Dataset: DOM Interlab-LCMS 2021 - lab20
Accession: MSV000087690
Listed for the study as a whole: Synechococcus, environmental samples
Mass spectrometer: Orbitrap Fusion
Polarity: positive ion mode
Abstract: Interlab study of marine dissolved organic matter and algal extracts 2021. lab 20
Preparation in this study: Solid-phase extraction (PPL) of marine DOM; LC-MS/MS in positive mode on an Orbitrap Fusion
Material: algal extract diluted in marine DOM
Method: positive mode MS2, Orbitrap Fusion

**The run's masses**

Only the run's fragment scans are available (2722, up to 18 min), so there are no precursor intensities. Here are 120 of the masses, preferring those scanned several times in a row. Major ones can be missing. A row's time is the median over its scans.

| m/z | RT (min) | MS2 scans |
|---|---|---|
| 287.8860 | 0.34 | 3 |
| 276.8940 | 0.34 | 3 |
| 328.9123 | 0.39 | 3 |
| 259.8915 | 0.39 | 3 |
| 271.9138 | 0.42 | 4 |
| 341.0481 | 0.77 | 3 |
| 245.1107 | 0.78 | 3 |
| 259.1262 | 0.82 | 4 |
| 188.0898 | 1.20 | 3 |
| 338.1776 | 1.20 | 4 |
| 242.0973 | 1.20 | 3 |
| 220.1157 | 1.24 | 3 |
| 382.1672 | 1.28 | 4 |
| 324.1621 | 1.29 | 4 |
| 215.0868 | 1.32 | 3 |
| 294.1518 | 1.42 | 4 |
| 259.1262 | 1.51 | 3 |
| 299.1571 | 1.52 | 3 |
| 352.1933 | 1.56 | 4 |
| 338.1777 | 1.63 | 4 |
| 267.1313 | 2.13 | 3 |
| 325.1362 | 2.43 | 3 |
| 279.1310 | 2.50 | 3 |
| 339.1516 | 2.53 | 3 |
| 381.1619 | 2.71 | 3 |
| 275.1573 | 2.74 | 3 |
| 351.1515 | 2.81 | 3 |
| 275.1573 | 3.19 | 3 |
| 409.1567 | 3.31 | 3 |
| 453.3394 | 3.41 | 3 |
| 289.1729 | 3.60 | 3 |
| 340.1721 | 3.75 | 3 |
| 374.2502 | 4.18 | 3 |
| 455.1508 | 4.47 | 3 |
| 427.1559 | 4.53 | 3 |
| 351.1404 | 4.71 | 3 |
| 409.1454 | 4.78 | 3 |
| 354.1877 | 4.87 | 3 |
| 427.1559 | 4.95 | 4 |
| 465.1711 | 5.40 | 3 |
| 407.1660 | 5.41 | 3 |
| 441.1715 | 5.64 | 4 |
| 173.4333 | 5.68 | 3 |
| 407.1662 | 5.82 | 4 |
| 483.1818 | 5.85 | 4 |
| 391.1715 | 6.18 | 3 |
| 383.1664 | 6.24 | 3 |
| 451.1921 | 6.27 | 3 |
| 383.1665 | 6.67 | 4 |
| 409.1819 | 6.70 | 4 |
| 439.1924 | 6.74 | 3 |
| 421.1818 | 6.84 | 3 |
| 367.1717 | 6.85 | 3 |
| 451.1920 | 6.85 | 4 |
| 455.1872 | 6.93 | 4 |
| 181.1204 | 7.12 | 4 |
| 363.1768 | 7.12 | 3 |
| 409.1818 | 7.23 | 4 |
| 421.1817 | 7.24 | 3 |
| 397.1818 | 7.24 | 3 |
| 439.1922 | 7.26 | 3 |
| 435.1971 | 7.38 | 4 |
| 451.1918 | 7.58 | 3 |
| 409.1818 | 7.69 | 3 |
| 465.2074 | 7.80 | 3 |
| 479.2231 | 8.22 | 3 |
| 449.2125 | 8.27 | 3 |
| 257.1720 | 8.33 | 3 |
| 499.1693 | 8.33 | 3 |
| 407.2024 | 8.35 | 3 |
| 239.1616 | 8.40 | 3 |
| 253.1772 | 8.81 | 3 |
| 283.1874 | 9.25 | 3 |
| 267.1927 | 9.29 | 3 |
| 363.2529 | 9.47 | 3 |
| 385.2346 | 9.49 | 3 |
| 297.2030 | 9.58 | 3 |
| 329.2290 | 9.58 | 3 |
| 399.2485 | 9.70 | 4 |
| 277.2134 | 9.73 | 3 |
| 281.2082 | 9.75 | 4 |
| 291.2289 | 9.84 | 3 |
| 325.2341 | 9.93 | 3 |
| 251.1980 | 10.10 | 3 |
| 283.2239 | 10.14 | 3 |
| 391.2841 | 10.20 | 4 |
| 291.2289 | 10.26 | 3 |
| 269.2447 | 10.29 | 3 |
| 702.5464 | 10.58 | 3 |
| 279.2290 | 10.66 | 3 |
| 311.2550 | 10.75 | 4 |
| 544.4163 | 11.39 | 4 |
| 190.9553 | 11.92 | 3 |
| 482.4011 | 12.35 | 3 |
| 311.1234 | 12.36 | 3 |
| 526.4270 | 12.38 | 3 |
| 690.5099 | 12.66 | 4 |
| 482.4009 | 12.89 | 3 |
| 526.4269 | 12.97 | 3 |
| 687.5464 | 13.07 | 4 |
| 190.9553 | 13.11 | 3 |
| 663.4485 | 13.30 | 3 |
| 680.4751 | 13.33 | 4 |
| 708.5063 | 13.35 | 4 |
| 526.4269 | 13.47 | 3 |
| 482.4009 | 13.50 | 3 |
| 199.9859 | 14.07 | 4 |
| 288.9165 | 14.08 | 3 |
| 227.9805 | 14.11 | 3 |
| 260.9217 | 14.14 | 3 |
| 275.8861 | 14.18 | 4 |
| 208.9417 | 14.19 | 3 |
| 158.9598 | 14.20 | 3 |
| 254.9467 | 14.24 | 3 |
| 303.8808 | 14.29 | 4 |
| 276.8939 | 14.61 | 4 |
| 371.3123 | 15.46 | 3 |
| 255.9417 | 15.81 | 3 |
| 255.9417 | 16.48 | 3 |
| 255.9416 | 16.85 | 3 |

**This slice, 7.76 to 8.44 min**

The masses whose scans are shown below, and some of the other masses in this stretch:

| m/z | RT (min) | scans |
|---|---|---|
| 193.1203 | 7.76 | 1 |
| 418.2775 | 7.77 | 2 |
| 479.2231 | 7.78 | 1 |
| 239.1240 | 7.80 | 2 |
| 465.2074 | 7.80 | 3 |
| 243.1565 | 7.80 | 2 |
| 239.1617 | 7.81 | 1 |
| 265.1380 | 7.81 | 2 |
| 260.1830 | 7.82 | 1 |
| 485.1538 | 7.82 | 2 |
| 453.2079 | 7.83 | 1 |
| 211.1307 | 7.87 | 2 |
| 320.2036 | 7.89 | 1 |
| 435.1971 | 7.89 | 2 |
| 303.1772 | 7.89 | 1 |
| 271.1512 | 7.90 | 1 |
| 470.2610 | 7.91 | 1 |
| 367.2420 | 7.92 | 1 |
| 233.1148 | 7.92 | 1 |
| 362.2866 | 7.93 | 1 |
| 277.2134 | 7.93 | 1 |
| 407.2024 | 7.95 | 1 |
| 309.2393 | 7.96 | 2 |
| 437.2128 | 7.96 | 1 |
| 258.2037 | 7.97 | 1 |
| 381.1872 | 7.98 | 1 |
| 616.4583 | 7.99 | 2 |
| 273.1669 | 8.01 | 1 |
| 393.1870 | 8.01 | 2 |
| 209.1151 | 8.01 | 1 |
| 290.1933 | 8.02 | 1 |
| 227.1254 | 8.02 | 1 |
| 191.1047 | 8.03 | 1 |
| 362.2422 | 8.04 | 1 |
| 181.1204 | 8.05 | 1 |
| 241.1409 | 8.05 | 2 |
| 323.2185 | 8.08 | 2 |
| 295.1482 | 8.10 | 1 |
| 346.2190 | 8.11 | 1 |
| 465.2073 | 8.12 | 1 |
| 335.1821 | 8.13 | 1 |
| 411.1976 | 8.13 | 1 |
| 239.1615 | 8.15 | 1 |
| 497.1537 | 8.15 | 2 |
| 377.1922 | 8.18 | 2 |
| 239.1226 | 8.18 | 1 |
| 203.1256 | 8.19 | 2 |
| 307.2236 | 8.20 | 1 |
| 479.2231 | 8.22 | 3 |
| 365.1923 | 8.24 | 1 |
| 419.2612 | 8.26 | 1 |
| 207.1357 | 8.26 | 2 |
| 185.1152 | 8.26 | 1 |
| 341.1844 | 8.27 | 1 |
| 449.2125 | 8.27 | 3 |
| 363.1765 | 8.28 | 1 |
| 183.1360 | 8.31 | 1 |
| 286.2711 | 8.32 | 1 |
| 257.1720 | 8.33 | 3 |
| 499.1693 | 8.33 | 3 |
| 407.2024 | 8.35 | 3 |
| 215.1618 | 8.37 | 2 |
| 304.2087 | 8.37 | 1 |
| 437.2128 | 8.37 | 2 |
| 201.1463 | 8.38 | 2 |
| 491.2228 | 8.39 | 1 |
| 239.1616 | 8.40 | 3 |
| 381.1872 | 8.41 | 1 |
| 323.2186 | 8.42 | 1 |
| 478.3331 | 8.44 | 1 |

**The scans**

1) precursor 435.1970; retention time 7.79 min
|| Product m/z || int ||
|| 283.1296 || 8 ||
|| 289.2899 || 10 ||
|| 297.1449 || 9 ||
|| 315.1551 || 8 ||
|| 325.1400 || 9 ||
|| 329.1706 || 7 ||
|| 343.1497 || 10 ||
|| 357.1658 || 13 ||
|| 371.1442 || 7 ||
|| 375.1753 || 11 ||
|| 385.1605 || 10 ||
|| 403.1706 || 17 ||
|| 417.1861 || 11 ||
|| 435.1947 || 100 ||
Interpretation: Composition C23H31O8+; not identified further. Confidence 0.99.
Assigned peaks:
- 283.1296: C18H19O3+
- 297.1449: C19H21O3+
- 315.1551: C19H23O4+
- 325.1400: C20H21O4+
- 329.1706: C20H25O4+
- 343.1497: C20H23O5+ (C3H8O3 lost)
- 357.1658: C21H25O5+ (C2H6O3 lost)
- 371.1442: C21H23O6+
- 375.1753: C21H27O6+ (C2H4O2 lost)
- 385.1605: C22H25O6+
- 403.1706: C22H27O7+ (CH4O lost)
- 417.1861: C23H29O7+ (H2O lost)
- 435.1947: precursor

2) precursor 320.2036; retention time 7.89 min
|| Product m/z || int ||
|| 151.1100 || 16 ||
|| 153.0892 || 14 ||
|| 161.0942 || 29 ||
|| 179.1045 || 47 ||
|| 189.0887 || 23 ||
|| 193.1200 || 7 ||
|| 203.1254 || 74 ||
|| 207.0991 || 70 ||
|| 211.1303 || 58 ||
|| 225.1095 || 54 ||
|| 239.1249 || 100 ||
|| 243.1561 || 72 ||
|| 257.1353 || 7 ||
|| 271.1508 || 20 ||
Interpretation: Composition C15H30NO6+; not identified further. Confidence 1.00.
Assigned peaks:
- 151.1100: C10H15O+
- 153.0892: C9H13O2+
- 161.0942: C11H13O+
- 189.0887: C12H13O2+
- 193.1200: C12H17O2+
- 203.1254: C10H19O4+
- 207.0991: C12H15O3+
- 211.1303: C12H19O3+
- 225.1095: C12H17O4+
- 239.1249: C13H19O4+
- 243.1561: C13H23O4+ (C2H7NO2 lost)
- 257.1353: C13H21O5+
- 271.1508: C14H23O5+

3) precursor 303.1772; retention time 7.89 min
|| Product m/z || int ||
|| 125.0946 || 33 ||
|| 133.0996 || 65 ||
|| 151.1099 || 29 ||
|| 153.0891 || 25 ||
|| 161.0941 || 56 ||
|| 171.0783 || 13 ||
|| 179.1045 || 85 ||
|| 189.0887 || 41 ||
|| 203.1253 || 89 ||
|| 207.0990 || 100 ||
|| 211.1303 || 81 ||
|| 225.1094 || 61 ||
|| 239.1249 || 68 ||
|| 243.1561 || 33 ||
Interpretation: Ion C15H27O6+, likely [M+H]+ of C15H26O6; structure open. Confidence 0.98. Likely class: Fatty Acyls.
Assigned peaks:
- 125.0946: C8H13O+
- 133.0996: C10H13+
- 151.1099: C10H15O+
- 153.0891: C9H13O2+
- 161.0941: C11H13O+
- 171.0783: C12H11O+
- 189.0887: C12H13O2+
- 203.1253: C10H19O4+
- 207.0990: C12H15O3+
- 211.1303: C12H19O3+ (C3H8O3 lost)
- 225.1094: C12H17O4+
- 239.1249: C13H19O4+
- 243.1561: C13H23O4+ (C2H4O2 lost)

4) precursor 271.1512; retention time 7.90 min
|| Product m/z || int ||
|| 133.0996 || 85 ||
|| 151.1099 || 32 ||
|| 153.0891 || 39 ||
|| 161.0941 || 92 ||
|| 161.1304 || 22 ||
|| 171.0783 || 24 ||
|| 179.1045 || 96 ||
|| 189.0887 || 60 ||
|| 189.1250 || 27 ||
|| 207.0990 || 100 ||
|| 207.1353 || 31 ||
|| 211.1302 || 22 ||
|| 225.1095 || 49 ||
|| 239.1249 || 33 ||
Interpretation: Composition C14H23O5+; not identified further. Confidence 1.00.
Assigned peaks:
- 133.0996: C10H13+
- 151.1099: C10H15O+
- 153.0891: C9H13O2+
- 161.0941: C11H13O+
- 161.1304: C12H17+
- 171.0783: C12H11O+
- 179.1045: C11H15O2+ (C3H8O3 lost)
- 189.0887: C12H13O2+
- 189.1250: C13H17O+
- 207.0990: C12H15O3+
- 207.1353: C13H19O2+ (CH2O2 + H2O lost)
- 211.1302: C12H19O3+ (C2H4O2 lost)
- 225.1095: C12H17O4+ (C2H6O lost)
- 239.1249: C13H19O4+ (CH4O lost)

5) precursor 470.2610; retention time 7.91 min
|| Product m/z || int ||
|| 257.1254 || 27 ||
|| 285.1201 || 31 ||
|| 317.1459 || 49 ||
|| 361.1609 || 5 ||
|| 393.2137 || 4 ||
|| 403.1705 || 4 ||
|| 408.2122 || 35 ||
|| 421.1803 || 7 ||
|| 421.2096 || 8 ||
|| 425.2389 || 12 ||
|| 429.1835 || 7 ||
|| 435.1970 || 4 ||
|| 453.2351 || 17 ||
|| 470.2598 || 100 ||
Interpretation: Composition C26H36N3O5+; not identified further. Confidence 0.92.
Assigned peaks:
- 257.1254: C15H17N2O2+
- 285.1201: C16H17N2O3+
- 317.1459: C17H21N2O4+
- 393.2137: C24H29N2O3+ (C2H7NO2 lost)
- 408.2122: C25H30NO4+ (CH6N2O lost)
- 425.2389: C25H33N2O4+ (CH3NO lost)
- 470.2598: precursor

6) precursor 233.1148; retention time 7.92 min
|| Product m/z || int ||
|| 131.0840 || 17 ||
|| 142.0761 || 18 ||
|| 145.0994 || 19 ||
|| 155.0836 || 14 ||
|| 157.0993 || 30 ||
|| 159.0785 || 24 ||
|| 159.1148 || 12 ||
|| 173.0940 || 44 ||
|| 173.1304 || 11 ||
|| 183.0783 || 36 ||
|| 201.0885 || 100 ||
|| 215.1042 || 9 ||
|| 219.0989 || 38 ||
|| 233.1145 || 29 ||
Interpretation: Composition C14H17O3+; not identified further. Confidence 1.00.
Assigned peaks:
- 131.0840: C10H11+
- 142.0761: C11H10+•
- 145.0994: C11H13+ (C3H4O3 lost)
- 155.0836: C12H11+ (C2H6O3 lost)
- 157.0993: C12H13+ (C2H4O3 lost)
- 159.0785: C11H11O+ (C3H6O2 lost)
- 159.1148: C12H15+ (C2H2O3 lost)
- 173.0940: C12H13O+ (C2H4O2 lost)
- 183.0783: C13H11O+
- 201.0885: C13H13O2+ (CH4O lost)
- 215.1042: C14H15O2+ (H2O lost)
- 219.0989: C13H15O3+ (CH2 lost)
- 233.1145: precursor

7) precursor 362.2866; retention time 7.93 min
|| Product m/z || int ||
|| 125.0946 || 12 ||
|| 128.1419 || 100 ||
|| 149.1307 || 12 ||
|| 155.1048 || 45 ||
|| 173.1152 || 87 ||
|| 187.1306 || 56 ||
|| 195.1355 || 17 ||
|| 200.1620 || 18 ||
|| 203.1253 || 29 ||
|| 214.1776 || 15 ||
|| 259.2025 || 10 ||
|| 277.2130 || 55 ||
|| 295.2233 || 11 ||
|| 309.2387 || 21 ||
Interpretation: Composition C19H40NO5+; not identified further. Confidence 1.00. Likely class: Fatty Acyls.
Assigned peaks:
- 125.0946: C8H13O+
- 149.1307: C11H17+
- 155.1048: C9H15O2+
- 173.1152: C9H17O3+
- 187.1306: C10H19O3+
- 195.1355: C12H19O2+
- 200.1620: C11H22NO2+
- 203.1253: C10H19O4+
- 214.1776: C12H24NO2+
- 259.2025: C18H27O+
- 277.2130: C18H29O2+
- 295.2233: C18H31O3+
- 309.2387: C19H33O3+ (2 H2O + NH3 lost)

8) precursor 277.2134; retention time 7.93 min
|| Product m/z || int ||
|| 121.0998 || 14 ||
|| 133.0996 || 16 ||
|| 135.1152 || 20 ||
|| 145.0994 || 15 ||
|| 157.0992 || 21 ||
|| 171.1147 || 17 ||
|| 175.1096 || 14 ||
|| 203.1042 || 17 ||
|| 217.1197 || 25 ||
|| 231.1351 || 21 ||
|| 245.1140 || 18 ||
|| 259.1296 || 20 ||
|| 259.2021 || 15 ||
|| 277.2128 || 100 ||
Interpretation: Tentative composition C18H29O2+. Confidence 0.82.
Assigned peaks:
- 121.0998: C9H13+
- 133.0996: C10H13+
- 135.1152: C10H15+
- 145.0994: C11H13+
- 175.1096: C12H15O+
- 259.2021: C18H27O+ (H2O lost)
- 277.2128: precursor

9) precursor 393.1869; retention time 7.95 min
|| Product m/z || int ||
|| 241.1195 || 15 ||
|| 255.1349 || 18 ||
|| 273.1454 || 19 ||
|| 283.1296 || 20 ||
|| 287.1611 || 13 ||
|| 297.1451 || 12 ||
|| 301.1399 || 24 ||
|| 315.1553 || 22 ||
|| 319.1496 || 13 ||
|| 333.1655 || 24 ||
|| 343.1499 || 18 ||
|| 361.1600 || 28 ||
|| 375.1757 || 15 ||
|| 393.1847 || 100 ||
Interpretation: Ion C21H29O7+, likely [M+H]+ of C21H28O7; structure open. Confidence 0.74.
Assigned peaks:
- 241.1195: C16H17O2+
- 255.1349: C17H19O2+
- 273.1454: C17H21O3+
- 283.1296: C18H19O3+
- 287.1611: C18H23O3+
- 297.1451: C19H21O3+
- 301.1399: C18H21O4+ (C3H8O3 lost)
- 315.1553: C19H23O4+ (C2H6O3 lost)
- 319.1496: C18H23O5+ (C3H6O2 lost)
- 333.1655: C19H25O5+ (C2H4O2 lost)
- 343.1499: C20H23O5+
- 361.1600: C20H25O6+ (CH4O lost)
- 375.1757: C21H27O6+ (H2O lost)
- 393.1847: precursor

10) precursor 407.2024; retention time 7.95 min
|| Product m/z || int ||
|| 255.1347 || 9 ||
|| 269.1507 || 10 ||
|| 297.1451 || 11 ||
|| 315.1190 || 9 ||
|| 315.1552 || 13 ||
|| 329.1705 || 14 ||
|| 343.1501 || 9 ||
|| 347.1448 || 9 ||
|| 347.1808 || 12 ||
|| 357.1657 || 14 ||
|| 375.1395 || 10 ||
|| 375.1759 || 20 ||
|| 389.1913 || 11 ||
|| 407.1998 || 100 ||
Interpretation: Ion C22H31O7+, likely [M+H]+ of C22H30O7; structure open. Confidence 0.97.
Assigned peaks:
- 255.1347: C17H19O2+
- 269.1507: C18H21O2+
- 297.1451: C19H21O3+
- 315.1552: C19H23O4+ (C3H8O3 lost)
- 329.1705: C20H25O4+ (C2H6O3 lost)
- 343.1501: C20H23O5+
- 347.1448: C19H23O6+ (C3H8O lost)
- 347.1808: C20H27O5+ (C2H4O2 lost)
- 357.1657: C21H25O5+
- 375.1759: C21H27O6+ (CH4O lost)
- 389.1913: C22H29O6+ (H2O lost)
- 407.1998: precursor

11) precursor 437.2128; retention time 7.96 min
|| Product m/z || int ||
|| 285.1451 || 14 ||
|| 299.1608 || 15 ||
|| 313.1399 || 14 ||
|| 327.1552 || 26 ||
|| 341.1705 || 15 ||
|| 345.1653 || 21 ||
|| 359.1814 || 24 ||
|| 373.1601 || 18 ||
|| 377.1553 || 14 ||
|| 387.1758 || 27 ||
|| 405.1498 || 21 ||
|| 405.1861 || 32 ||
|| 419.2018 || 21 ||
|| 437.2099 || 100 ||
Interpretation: Composition C23H33O8+; not identified further. Confidence 0.98.
Assigned peaks:
- 285.1451: C18H21O3+
- 299.1608: C19H23O3+
- 327.1552: C20H23O4+
- 341.1705: C21H25O4+
- 345.1653: C20H25O5+ (C3H8O3 lost)
- 359.1814: C21H27O5+ (C2H6O3 lost)
- 373.1601: C21H25O6+
- 377.1553: C20H25O7+ (C3H8O lost)
- 387.1758: C22H27O6+
- 405.1861: C22H29O7+ (CH4O lost)
- 419.2018: C23H31O7+ (H2O lost)
- 437.2099: precursor

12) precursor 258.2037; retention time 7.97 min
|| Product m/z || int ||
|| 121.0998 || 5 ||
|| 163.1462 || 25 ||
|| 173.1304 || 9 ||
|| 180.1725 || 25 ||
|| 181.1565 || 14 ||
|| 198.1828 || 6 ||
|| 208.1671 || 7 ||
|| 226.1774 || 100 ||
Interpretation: Composition C14H28NO3+; not identified further. Confidence 1.00.
Assigned peaks:
- 121.0998: C9H13+
- 163.1462: C12H19+
- 173.1304: C13H17+
- 180.1725: C12H22N+ (C2H6O3 lost)
- 181.1565: C12H21O+ (C2H7NO2 lost)
- 198.1828: C12H24NO+ (C2H4O2 lost)
- 208.1671: C13H22NO+
- 226.1774: C13H24NO2+ (CH4O lost)

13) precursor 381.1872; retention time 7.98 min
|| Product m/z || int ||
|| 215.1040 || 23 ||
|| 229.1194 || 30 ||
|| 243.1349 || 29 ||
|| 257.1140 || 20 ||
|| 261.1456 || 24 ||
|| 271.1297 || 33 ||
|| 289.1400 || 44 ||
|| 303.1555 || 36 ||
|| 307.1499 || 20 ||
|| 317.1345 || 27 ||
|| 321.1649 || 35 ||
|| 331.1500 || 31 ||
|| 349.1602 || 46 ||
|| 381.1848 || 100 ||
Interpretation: Ion C20H29O7+, likely [M+H]+ of C20H28O7; structure open. Confidence 0.90.
Assigned peaks:
- 215.1040: C14H15O2+
- 229.1194: C15H17O2+
- 243.1349: C16H19O2+
- 261.1456: C16H21O3+
- 271.1297: C17H19O3+
- 289.1400: C17H21O4+ (C3H8O3 lost)
- 303.1555: C18H23O4+ (C2H6O3 lost)
- 307.1499: C17H23O5+ (C3H6O2 lost)
- 317.1345: C18H21O5+
- 321.1649: C18H25O5+ (C2H4O2 lost)
- 331.1500: C19H23O5+
- 349.1602: C19H25O6+ (CH4O lost)
- 381.1848: precursor

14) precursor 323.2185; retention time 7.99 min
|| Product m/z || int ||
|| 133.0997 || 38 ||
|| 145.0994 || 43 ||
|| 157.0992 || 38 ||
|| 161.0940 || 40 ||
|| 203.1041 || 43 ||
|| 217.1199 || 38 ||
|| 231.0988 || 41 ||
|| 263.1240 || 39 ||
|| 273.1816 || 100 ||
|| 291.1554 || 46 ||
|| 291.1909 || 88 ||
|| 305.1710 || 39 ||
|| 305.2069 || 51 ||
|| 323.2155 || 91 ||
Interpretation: Composition C19H31O4+; not identified further. Confidence 1.00.
Assigned peaks:
- 133.0997: C10H13+
- 145.0994: C11H13+
- 157.0992: C12H13+
- 161.0940: C11H13O+
- 273.1816: C18H25O2+
- 305.2069: C19H29O3+ (H2O lost)
- 323.2155: precursor

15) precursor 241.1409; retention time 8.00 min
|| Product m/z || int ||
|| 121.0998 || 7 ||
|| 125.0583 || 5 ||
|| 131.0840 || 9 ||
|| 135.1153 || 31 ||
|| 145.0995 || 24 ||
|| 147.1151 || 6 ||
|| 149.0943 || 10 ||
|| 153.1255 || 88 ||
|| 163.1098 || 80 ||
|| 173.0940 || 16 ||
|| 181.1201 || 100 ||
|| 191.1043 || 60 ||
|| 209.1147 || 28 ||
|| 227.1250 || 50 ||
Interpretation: Composition C13H21O4+; not identified further. Confidence 0.99.
Possible structures for C13H20O4 [M+H]+ (probability):
- methyl 7-(3-hydroxy-5-oxocyclopenten-1-yl)heptanoate, COC(=O)CCCCCCC1=CC(O)CC1=O 0.09
- methyl 7-(2,5-dioxocyclopentyl)heptanoate, COC(=O)CCCCCCC1C(=O)CCC1=O 0.09
- methyl 7-(2-methyl-5-oxo-2H-furan-4-yl)heptanoate, COC(=O)CCCCCCC1=CC(C)OC1=O 0.04
- methyl 7-(4-hydroxy-5-oxocyclopenten-1-yl)heptanoate, COC(=O)CCCCCCC1=CCC(O)C1=O 0.04
- none of these 0.74
Assigned peaks:
- 121.0998: C9H13+
- 125.0583: C7H9O2+
- 131.0840: C10H11+
- 135.1153: C10H15+
- 145.0995: C11H13+
- 147.1151: C11H15+ (C2H6O4 lost)
- 149.0943: C10H13O+ (C3H8O3 lost)
- 153.1255: C10H17O+ (C3H4O3 lost)
- 163.1098: C11H15O+ (C2H6O3 lost)
- 173.0940: C12H13O+
- 181.1201: C11H17O2+ (C2H4O2 lost)
- 191.1043: C12H15O2+
- 209.1147: C12H17O3+ (CH4O lost)
- 227.1250: C12H19O4+ (CH2 lost)

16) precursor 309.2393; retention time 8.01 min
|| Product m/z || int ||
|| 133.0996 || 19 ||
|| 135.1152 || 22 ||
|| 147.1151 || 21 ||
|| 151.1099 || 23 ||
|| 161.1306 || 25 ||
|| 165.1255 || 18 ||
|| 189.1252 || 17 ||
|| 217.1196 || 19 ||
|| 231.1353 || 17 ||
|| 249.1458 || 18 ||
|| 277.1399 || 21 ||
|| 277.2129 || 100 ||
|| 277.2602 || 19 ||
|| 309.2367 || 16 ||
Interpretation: Composition C19H33O3+; not identified further. Confidence 0.99.
Possible structures for C19H32O3 [M+H]+ (probability):
- CCC=CCC1C(=O)CCC1CCCCCCCC(=O)OC 0.20
- methyl 8-(5-hexylfuran-2-yl)octanoate, CCCCCCc1ccc(CCCCCCCC(=O)OC)o1 0.06
- none of these 0.74
Assigned peaks:
- 133.0996: C10H13+
- 135.1152: C10H15+
- 147.1151: C11H15+
- 151.1099: C10H15O+
- 161.1306: C12H17+
- 165.1255: C11H17O+
- 277.2129: C18H29O2+ (CH4O lost)
- 309.2367: precursor

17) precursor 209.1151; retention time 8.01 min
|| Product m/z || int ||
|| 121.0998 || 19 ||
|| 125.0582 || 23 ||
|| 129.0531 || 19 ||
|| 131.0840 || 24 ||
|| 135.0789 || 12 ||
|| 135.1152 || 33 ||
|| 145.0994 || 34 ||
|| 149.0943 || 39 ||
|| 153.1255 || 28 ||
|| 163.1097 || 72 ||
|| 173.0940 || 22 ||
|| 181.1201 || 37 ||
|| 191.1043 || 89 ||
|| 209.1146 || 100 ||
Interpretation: Composition C12H17O3+; not identified further. Confidence 0.99.
Assigned peaks:
- 121.0998: C9H13+ (C3H4O3 lost)
- 125.0582: C7H9O2+ (C5H8O lost)
- 129.0531: C6H9O3+ (C6H8 lost)
- 131.0840: C10H11+ (C2H6O3 lost)
- 135.0789: C9H11O+ (C3H6O2 lost)
- 135.1152: C10H15+ (C2H2O3 lost)
- 145.0994: C11H13+ (CH2O2 + H2O lost)
- 149.0943: C10H13O+ (C2H4O2 lost)
- 153.1255: C10H17O+ (C2O2 lost)
- 163.1097: C11H15O+ (CH2O2 lost)
- 173.0940: C12H13O+ (2 H2O lost)
- 181.1201: C11H17O2+ (CO lost)
- 191.1043: C12H15O2+ (H2O lost)
- 209.1146: precursor

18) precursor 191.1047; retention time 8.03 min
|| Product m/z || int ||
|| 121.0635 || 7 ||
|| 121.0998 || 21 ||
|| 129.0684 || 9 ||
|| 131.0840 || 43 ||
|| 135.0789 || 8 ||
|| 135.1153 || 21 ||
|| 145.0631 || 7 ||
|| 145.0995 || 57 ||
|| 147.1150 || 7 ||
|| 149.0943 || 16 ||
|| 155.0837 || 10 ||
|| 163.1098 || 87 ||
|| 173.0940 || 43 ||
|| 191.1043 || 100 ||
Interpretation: Composition C12H15O2+; not identified further. Confidence 1.00.
Assigned peaks:
- 121.0635: C8H9O+ (C4H6O lost)
- 121.0998: C9H13+ (C3H2O2 lost)
- 129.0684: C10H9+ (C2H6O2 lost)
- 131.0840: C10H11+ (C2H4O2 lost)
- 135.0789: C9H11O+ (C3H4O lost)
- 135.1153: C10H15+ (C2O2 lost)
- 145.0631: C10H9O+ (C2H6O lost)
- 145.0995: C11H13+ (CH2O2 lost)
- 147.1150: C11H15+ (CO2 lost)
- 149.0943: C10H13O+ (C2H2O lost)
- 155.0837: C12H11+ (2 H2O lost)
- 163.1098: C11H15O+ (CO lost)
- 173.0940: C12H13O+ (H2O lost)
- 191.1043: precursor

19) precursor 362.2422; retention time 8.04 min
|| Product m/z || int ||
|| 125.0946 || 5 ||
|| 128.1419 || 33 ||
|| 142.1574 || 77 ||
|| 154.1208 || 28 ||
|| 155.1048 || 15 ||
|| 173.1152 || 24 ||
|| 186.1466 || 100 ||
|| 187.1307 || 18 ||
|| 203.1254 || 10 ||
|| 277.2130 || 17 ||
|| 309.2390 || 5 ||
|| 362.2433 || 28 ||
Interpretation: Fragments with one fitting formula: 173.1152 C9H17O3+, 155.1048 C9H15O2+, 154.1208 C9H16NO+, 142.1574 C9H20N+, 128.1419 C8H18N+. Ranked ion formulas (unconfirmed): C18H37NO4P+ 0.09.

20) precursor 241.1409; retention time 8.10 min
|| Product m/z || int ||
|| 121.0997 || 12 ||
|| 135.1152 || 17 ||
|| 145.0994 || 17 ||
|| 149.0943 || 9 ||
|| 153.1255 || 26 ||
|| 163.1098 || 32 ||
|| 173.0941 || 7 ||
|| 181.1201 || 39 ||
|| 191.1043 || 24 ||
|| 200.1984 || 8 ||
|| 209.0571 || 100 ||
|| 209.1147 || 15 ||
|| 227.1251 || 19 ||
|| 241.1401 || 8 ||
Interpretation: Ion C13H21O4+, likely [M+H]+ of C13H20O4; structure open. Confidence 0.83.
Assigned peaks:
- 121.0997: C9H13+
- 135.1152: C10H15+
- 145.0994: C11H13+
- 149.0943: C10H13O+ (C3H8O3 lost)
- 153.1255: C10H17O+ (C3H4O3 lost)
- 163.1098: C11H15O+ (C2H6O3 lost)
- 173.0941: C12H13O+
- 181.1201: C11H17O2+ (C2H4O2 lost)
- 191.1043: C12H15O2+
- 209.1147: C12H17O3+ (CH4O lost)
- 227.1251: C12H19O4+ (CH2 lost)
- 241.1401: precursor

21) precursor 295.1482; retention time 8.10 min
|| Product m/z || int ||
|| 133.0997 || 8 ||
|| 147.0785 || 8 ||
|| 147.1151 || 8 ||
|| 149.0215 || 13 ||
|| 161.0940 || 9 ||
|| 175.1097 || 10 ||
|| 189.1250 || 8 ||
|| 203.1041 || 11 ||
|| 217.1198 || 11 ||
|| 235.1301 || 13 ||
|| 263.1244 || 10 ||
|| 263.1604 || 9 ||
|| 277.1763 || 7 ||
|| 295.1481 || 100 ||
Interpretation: Tentative composition C14H24NaO5+. This ion alone may not settle the call. Confidence 0.58.
Assigned peaks:
- 133.0997: C10H13+
- 147.0785: C10H11O+
- 147.1151: C11H15+
- 161.0940: C11H13O+
- 175.1097: C12H15O+
- 189.1250: C13H17O+
- 203.1041: C13H15O2+
- 217.1198: C14H17O2+
- 235.1301: C14H19O3+
- 295.1481: precursor

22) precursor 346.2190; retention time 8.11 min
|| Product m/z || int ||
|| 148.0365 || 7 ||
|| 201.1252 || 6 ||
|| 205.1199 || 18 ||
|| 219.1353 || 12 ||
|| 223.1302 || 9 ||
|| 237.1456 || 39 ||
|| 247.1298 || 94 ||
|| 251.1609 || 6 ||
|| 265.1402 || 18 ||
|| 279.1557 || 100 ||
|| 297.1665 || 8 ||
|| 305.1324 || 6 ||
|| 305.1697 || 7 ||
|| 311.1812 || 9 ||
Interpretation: Ion C17H32NO6+, likely [M+NH4]+ of C17H28O6; structure open. Confidence 0.97.
Assigned peaks:
- 201.1252: C14H17O+
- 219.1353: C14H19O2+
- 237.1456: C14H21O3+
- 247.1298: C15H19O3+
- 251.1609: C15H23O3+
- 265.1402: C15H21O4+
- 279.1557: C16H23O4+
- 297.1665: C16H25O5+
- 311.1812: C17H27O5+ (H2O + NH3 lost)

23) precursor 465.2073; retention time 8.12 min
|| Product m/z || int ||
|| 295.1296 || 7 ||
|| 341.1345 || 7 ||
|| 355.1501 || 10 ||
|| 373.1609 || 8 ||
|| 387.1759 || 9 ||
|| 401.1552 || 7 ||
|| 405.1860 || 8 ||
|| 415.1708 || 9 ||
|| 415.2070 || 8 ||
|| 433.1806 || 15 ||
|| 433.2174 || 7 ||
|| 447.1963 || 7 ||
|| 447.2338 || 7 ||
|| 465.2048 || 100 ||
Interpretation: Composition C24H33O9+; not identified further. Confidence 0.97.
Assigned peaks:
- 355.1501: C21H23O5+
- 373.1609: C21H25O6+ (C3H8O3 lost)
- 387.1759: C22H27O6+ (C2H6O3 lost)
- 401.1552: C22H25O7+
- 405.1860: C22H29O7+ (C2H4O2 lost)
- 415.1708: C23H27O7+
- 433.1806: C23H29O8+ (CH4O lost)
- 447.1963: C24H31O8+ (H2O lost)
- 465.2048: precursor

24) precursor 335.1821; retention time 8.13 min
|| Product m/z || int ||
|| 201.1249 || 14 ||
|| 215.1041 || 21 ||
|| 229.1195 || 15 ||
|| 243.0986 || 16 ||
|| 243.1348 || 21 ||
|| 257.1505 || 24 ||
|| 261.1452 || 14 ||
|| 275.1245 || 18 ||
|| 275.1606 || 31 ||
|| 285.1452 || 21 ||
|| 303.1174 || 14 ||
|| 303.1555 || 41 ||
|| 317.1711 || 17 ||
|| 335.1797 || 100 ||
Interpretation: Composition C19H27O5+; not identified further. Confidence 1.00.
Assigned peaks:
- 201.1249: C14H17O+
- 215.1041: C14H15O2+
- 229.1195: C15H17O2+
- 243.1348: C16H19O2+ (C3H8O3 lost)
- 257.1505: C17H21O2+ (C2H6O3 lost)
- 261.1452: C16H21O3+ (C3H6O2 lost)
- 275.1245: C16H19O4+ (C3H8O lost)
- 275.1606: C17H23O3+ (C2H4O2 lost)
- 285.1452: C18H21O3+
- 303.1555: C18H23O4+ (CH4O lost)
- 317.1711: C19H25O4+ (H2O lost)
- 335.1797: precursor

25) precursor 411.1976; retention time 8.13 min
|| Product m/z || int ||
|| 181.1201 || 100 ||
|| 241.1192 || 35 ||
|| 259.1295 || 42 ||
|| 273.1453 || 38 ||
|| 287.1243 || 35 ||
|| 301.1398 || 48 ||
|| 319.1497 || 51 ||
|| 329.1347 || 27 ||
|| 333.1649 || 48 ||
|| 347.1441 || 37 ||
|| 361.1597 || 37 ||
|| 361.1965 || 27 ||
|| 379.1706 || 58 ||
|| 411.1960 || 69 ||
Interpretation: Ion C21H31O8+, likely [M+H]+ of C21H30O8; structure open. Confidence 0.85.
Assigned peaks:
- 181.1201: C11H17O2+
- 259.1295: C16H19O3+
- 273.1453: C17H21O3+
- 301.1398: C18H21O4+
- 319.1497: C18H23O5+ (C3H8O3 lost)
- 329.1347: C19H21O5+
- 333.1649: C19H25O5+ (C2H6O3 lost)
- 347.1441: C19H23O6+
- 361.1597: C20H25O6+
- 379.1706: C20H27O7+ (CH4O lost)
- 411.1960: precursor

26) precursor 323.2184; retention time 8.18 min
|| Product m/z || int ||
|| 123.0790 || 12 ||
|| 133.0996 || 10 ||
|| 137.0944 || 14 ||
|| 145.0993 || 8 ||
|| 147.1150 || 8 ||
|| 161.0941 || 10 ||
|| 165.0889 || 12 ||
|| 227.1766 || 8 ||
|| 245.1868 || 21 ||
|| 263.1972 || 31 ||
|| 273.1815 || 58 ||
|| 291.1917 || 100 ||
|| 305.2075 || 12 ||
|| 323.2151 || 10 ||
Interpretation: Composition C19H31O4+; not identified further. Confidence 1.00.
Assigned peaks:
- 123.0790: C8H11O+
- 133.0996: C10H13+
- 137.0944: C9H13O+
- 145.0993: C11H13+
- 147.1150: C11H15+
- 161.0941: C11H13O+
- 165.0889: C10H13O2+
- 227.1766: C17H23+
- 245.1868: C17H25O+ (C2H6O3 lost)
- 263.1972: C17H27O2+ (C2H4O2 lost)
- 273.1815: C18H25O2+
- 291.1917: C18H27O3+ (CH4O lost)
- 305.2075: C19H29O3+ (H2O lost)
- 323.2151: precursor

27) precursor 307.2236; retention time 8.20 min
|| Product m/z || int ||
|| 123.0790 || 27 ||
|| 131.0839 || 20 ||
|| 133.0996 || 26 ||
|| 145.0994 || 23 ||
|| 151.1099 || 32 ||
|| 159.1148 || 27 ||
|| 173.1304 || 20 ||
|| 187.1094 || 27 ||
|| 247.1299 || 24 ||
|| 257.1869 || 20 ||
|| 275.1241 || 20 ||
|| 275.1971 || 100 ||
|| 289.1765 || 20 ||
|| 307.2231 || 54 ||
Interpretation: Composition C19H31O3+; not identified further. Confidence 0.98.
Possible structures for C19H30O3 [M+H]+ (probability):
- CCC=CCC1C(=O)C=CC1CCCCCCCC(=O)OC 0.08
- CCC=CCC1=C(CCCCCCCC(=O)OC)CCC1=O (in silico) 0.05
- none of these 0.87
Assigned peaks:
- 123.0790: C8H11O+
- 131.0839: C10H11+
- 133.0996: C10H13+
- 145.0994: C11H13+
- 151.1099: C10H15O+
- 159.1148: C12H15+
- 173.1304: C13H17+
- 257.1869: C18H25O+
- 275.1971: C18H27O2+ (CH4O lost)
- 307.2231: precursor

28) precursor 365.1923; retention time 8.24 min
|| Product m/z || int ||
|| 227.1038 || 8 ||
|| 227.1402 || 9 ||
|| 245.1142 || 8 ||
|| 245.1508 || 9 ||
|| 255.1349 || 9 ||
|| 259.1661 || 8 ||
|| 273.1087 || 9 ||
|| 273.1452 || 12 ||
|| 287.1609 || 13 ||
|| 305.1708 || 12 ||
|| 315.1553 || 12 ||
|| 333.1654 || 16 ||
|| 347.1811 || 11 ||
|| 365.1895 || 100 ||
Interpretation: Ion C20H29O6+, likely [M+H]+ of C20H28O6; structure open. Confidence 0.83.
Assigned peaks:
- 227.1402: C16H19O+
- 245.1142: C15H17O3+
- 245.1508: C16H21O2+
- 255.1349: C17H19O2+
- 259.1661: C17H23O2+
- 273.1452: C17H21O3+ (C3H8O3 lost)
- 287.1609: C18H23O3+ (C2H6O3 lost)
- 305.1708: C18H25O4+ (C2H4O2 lost)
- 315.1553: C19H23O4+
- 333.1654: C19H25O5+ (CH4O lost)
- 347.1811: C20H27O5+ (H2O lost)
- 365.1895: precursor

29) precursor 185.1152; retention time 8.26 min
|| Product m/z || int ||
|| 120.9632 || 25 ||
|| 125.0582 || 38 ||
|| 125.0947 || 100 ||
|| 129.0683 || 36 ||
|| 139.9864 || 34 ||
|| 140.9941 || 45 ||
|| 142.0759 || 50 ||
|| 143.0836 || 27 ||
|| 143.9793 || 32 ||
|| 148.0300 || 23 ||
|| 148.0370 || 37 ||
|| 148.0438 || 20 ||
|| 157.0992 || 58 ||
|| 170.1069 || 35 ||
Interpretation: Ion C10H17O3+, likely [M+H]+ of C10H16O3; structure open. Some main peaks are unassigned, so the spectrum may be mixed.

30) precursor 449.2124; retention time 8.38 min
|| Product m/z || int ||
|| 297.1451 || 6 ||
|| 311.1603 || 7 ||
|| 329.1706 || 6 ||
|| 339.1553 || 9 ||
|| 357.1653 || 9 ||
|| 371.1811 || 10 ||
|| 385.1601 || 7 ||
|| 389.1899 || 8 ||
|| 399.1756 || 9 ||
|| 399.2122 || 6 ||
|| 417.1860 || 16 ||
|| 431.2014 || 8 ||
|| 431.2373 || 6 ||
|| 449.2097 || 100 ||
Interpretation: Ion C24H33O8+, likely [M+H]+ of C24H32O8; structure open. Confidence 0.88.
Assigned peaks:
- 297.1451: C19H21O3+
- 311.1603: C20H23O3+
- 329.1706: C20H25O4+
- 339.1553: C21H23O4+
- 357.1653: C21H25O5+ (C3H8O3 lost)
- 371.1811: C22H27O5+ (C2H6O3 lost)
- 385.1601: C22H25O6+
- 399.1756: C23H27O6+
- 417.1860: C23H29O7+ (CH4O lost)
- 431.2014: C24H31O7+ (H2O lost)
- 449.2097: precursor

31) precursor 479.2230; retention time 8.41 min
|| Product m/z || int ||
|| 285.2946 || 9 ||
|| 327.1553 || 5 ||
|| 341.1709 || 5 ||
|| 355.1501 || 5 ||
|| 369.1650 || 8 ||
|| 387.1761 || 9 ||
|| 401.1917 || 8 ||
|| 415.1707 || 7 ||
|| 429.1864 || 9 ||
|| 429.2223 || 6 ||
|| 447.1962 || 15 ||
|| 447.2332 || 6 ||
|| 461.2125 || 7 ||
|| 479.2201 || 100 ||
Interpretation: Tentative composition C25H35O9+. Confidence 0.83.
Assigned peaks:
- 327.1553: C20H23O4+
- 341.1709: C21H25O4+
- 369.1650: C22H25O5+
- 387.1761: C22H27O6+ (C3H8O3 lost)
- 401.1917: C23H29O6+ (C2H6O3 lost)
- 415.1707: C23H27O7+
- 429.1864: C24H29O7+
- 447.1962: C24H31O8+ (CH4O lost)
- 461.2125: C25H33O8+ (H2O lost)
- 479.2201: precursor

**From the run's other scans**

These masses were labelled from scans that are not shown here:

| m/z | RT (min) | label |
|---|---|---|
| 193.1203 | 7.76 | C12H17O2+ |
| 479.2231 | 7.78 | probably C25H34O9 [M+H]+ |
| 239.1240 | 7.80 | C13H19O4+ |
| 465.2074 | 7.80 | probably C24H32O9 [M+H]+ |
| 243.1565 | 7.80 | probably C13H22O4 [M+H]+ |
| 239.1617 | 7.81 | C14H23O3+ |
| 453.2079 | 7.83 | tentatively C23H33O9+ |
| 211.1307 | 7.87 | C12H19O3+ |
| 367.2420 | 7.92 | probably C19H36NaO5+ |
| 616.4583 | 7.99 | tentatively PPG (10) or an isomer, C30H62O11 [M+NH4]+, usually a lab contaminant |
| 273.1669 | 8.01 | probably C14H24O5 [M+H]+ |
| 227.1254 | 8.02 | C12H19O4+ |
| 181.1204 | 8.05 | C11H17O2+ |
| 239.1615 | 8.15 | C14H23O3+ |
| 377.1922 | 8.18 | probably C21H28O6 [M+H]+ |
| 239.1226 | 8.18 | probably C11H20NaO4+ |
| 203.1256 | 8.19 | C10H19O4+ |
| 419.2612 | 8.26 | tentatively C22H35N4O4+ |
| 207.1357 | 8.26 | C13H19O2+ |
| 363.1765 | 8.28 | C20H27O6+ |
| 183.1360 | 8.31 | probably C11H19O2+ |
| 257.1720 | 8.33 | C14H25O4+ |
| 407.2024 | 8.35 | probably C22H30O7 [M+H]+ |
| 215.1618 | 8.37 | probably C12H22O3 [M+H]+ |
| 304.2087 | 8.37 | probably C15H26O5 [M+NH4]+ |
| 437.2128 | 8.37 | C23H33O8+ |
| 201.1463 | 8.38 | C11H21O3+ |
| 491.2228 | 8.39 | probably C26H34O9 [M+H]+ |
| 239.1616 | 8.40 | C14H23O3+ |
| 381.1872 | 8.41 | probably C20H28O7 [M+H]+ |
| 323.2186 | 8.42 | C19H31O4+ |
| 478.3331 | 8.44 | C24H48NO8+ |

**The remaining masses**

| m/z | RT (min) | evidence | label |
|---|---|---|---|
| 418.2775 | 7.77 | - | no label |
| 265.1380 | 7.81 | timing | probably [M+Na]+ of the molecule that gives 243.1565 (C13H22O4) |
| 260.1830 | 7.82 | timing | probably [M+NH4]+ of the molecule that gives 243.1565 (C13H22O4) |
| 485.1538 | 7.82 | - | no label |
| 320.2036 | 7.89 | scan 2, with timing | probably [M+NH4]+ of the molecule that gives 303.1772 (C15H26O6) |
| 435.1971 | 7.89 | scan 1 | C23H31O8+ |
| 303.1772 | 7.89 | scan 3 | probably C15H26O6 [M+H]+ |
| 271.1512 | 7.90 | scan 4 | C14H23O5+ |
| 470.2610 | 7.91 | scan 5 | C26H36N3O5+ |
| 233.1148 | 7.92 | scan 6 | C14H17O3+ |
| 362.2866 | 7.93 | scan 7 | C19H40NO5+ |
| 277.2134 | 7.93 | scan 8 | tentatively C18H29O2+ |
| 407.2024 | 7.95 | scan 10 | probably C22H30O7 [M+H]+ |
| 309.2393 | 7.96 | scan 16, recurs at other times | C19H33O3+ (perhaps background, or a peak's tail) |
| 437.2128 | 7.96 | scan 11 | C23H33O8+ |
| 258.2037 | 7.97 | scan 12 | C14H28NO3+ |
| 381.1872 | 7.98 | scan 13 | probably C20H28O7 [M+H]+ |
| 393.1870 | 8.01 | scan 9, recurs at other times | probably C21H28O7 [M+H]+ (perhaps background, or a peak's tail) |
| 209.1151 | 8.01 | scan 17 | C12H17O3+ |
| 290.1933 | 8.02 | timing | probably [M+NH4]+ of the molecule that gives 273.1669 (C14H24O5) |
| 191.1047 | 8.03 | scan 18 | C12H15O2+ |
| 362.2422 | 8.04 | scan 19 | no label |
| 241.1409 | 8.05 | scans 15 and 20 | probably C13H20O4 [M+H]+ |
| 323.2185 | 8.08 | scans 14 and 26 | C19H31O4+ |
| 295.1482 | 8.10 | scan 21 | tentatively C14H24NaO5+ |
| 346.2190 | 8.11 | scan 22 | probably C17H28O6 [M+NH4]+ |
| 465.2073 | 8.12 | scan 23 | C24H33O9+ |
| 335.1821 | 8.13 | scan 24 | C19H27O5+ |
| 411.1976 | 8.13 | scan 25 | probably C21H30O8 [M+H]+ |
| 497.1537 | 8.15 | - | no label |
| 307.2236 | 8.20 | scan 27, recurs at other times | C19H31O3+ (perhaps background, or a peak's tail) |
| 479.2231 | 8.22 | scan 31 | tentatively C25H35O9+ |
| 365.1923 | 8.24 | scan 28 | probably C20H28O6 [M+H]+ |
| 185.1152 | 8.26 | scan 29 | probably C10H16O3 [M+H]+ (the spectrum may be mixed) |
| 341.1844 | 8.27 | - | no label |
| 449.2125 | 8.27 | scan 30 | probably C24H32O8 [M+H]+ |
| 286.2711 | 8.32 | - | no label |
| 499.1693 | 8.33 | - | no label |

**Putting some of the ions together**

- At 7.80 min, 3 masses probably come from one molecule, C13H22O4: 243.1565 [M+H]+, 265.1380 [M+Na]+ and 260.1830 [M+NH4]+.
- At 7.89 min, 2 masses probably come from one molecule, C15H26O6: 303.1772 [M+H]+ and 320.2036 [M+NH4]+.
- At 8.01 min, 2 masses probably come from one molecule, C14H24O5: 273.1669 [M+H]+ and 290.1933 [M+NH4]+.